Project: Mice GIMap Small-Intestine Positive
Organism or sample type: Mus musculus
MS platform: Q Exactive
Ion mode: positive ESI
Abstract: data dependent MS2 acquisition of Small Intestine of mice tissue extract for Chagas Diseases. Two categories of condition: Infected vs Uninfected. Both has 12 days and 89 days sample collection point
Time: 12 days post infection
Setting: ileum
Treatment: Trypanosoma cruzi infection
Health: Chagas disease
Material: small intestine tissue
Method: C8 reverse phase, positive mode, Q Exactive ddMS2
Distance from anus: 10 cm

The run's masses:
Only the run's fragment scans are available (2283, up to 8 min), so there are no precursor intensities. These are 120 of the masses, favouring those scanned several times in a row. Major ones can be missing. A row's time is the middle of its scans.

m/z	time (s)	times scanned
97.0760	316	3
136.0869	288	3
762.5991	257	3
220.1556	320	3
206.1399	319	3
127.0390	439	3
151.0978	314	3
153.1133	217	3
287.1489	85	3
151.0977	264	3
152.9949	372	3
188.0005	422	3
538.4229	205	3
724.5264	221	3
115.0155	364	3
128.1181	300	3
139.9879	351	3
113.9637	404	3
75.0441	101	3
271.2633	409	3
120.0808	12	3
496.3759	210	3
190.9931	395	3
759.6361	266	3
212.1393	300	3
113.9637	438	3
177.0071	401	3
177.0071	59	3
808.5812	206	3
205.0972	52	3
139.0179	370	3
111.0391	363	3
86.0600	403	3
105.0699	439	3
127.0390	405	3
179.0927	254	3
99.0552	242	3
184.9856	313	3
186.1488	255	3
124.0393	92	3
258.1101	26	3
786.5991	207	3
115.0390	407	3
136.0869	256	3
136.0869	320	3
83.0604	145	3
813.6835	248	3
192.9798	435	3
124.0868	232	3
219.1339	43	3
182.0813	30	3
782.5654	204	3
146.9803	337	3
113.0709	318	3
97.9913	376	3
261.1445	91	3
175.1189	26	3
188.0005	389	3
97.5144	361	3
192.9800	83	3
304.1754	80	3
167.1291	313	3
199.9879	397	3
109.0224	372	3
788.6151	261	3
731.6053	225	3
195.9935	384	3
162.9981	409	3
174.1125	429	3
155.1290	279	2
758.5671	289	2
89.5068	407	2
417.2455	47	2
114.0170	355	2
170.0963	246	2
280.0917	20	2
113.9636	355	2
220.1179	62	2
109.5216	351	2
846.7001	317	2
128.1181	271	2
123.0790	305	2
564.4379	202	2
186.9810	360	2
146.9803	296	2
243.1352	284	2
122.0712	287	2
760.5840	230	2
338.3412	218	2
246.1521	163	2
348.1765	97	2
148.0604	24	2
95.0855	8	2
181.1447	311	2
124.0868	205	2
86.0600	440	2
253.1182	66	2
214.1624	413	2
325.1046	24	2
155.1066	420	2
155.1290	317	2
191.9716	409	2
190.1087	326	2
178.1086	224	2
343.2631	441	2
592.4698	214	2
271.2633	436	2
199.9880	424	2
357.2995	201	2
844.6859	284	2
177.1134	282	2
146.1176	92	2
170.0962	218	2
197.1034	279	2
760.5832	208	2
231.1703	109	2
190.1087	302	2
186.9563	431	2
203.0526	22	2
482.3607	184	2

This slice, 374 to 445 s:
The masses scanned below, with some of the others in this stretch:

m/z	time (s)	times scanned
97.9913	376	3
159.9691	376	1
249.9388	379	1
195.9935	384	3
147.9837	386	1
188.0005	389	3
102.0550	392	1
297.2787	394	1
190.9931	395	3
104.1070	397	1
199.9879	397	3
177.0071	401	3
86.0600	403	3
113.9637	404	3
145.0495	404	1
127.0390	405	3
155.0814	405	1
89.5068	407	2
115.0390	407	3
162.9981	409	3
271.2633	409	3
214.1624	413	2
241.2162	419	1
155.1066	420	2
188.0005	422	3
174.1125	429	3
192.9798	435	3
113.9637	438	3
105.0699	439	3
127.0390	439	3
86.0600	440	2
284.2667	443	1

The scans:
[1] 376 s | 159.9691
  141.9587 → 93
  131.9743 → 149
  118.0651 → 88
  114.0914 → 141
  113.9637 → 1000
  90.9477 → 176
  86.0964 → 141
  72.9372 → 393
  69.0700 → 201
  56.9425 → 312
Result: Likely inorganic or metal-containing ion. (p = 0.80)

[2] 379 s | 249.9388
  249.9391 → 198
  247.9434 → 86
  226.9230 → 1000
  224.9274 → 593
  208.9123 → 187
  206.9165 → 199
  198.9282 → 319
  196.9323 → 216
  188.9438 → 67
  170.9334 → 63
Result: Likely inorganic or metal-containing ion. (p = 0.80)

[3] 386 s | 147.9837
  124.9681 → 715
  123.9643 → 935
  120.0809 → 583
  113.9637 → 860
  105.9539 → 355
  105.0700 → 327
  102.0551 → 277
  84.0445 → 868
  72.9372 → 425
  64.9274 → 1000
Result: Likely inorganic or metal-containing ion. This scan alone may not settle the call. (p = 0.78)

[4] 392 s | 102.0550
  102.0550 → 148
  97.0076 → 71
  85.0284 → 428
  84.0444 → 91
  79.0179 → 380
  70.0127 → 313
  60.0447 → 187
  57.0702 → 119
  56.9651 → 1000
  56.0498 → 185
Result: Tentative composition C4H8NO2+. Some main peaks are unassigned, so the spectrum may be mixed.

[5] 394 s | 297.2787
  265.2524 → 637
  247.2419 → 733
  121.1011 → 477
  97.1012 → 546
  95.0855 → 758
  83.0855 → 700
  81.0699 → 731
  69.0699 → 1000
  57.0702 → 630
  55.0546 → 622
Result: Tentatively the lipid FA 18:1 methyl ester (C19H36O2, [M+H]+). (p = 0.65).
Peak formulas, by exact mass:
  55.0546 C4H7+
  57.0702 C4H9+
  69.0699 C5H9+
  81.0699 C6H9+
  83.0855 C6H11+
  95.0855 C7H11+
  97.1012 C7H13+
  121.1011 C9H13+
  247.2419 C18H31+
  265.2524 C18H33O+ loss of CH4O

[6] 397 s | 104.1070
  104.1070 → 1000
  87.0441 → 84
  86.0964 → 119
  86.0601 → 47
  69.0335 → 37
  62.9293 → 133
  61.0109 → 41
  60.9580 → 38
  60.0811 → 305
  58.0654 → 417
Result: Tentatively Choline, C[N+](C)(C)CCO (C5H14NO, [M]+). (p = 0.53). Likely class: Organonitrogen compounds.
Chance of each structure for C5H14NO [M]+:
  Choline, C[N+](C)(C)CCO, p=53%
  none of these, p=47%
Peak formulas, by exact mass:
  58.0654 C3H8N+ loss of C2H6O
  60.0811 C3H10N+ loss of C2H4O
  86.0964 C5H12N+ loss of H2O
  104.1070 C5H14NO+ (precursor)

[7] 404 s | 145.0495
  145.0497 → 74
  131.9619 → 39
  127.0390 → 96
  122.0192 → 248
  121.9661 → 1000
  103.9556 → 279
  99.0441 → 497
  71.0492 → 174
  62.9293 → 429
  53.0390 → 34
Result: Composition C6H9O4+; not identified further. Some main peaks are unassigned, so the spectrum may be mixed.

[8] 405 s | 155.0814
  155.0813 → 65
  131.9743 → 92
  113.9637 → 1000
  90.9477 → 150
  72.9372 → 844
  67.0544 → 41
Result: Composition C7H11N2O2+; not identified further. Another ion of the same compound would help confirm this. Some main peaks are unassigned, so the spectrum may be mixed.

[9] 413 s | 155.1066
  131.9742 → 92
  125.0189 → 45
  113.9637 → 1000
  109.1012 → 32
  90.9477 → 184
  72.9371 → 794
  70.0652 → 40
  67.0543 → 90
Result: Ion C9H15O2+, likely [M+H]+ of C9H14O2; structure open. Some main peaks are unassigned, so the spectrum may be mixed.

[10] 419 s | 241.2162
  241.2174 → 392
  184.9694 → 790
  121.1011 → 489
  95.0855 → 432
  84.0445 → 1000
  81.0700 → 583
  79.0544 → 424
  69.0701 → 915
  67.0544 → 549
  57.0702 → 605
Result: Low-mass fragments fit 95.0855 C7H11+, 81.0700 C6H9+, 69.0701 C5H9+, 67.0544 C5H7+, 57.0702 C4H9+. No confident formula. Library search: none.

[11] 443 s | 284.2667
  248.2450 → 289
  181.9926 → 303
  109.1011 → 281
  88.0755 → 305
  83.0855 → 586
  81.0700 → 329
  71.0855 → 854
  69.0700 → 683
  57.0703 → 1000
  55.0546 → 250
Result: Precursor loses 2 H2O to 248.2450. Low-mass fragments fit 83.0855 C6H11+, 81.0700 C6H9+, 71.0855 C5H11+, 69.0700 C5H9+, 57.0703 C4H9+, 55.0546 C4H7+. No confident formula. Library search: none.

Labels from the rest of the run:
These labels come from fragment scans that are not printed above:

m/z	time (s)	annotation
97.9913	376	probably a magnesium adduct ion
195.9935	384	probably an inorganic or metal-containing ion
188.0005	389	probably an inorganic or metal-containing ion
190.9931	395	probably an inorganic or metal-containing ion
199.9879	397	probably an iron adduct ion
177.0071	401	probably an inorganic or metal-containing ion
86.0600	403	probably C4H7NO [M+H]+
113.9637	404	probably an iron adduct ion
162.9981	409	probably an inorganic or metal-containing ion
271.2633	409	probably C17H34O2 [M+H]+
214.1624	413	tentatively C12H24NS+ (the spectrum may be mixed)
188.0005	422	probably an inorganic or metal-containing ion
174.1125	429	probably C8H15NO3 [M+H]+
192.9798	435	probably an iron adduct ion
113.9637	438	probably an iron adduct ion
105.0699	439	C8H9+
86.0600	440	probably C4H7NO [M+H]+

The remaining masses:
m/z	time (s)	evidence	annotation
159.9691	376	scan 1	probably an inorganic or metal-containing ion
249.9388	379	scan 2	probably an inorganic or metal-containing ion
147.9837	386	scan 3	probably an inorganic or metal-containing ion
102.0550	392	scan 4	tentatively C4H8NO2+ (the spectrum may be mixed)
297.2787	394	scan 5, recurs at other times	tentatively FA 18:1 methyl ester, C19H36O2 [M+H]+ (perhaps background, or a peak's tail)
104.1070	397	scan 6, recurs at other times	tentatively Choline, C5H14NO [M]+ (perhaps background, or a peak's tail)
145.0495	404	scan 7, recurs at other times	probably C6H9O4+ (the spectrum may be mixed) (perhaps background, or a peak's tail)
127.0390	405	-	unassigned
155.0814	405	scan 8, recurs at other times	probably C7H11N2O2+ (the spectrum may be mixed) (perhaps background, or a peak's tail)
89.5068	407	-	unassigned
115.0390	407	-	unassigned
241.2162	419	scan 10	unassigned
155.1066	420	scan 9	probably C9H14O2 [M+H]+ (the spectrum may be mixed)
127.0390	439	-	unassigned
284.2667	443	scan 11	unassigned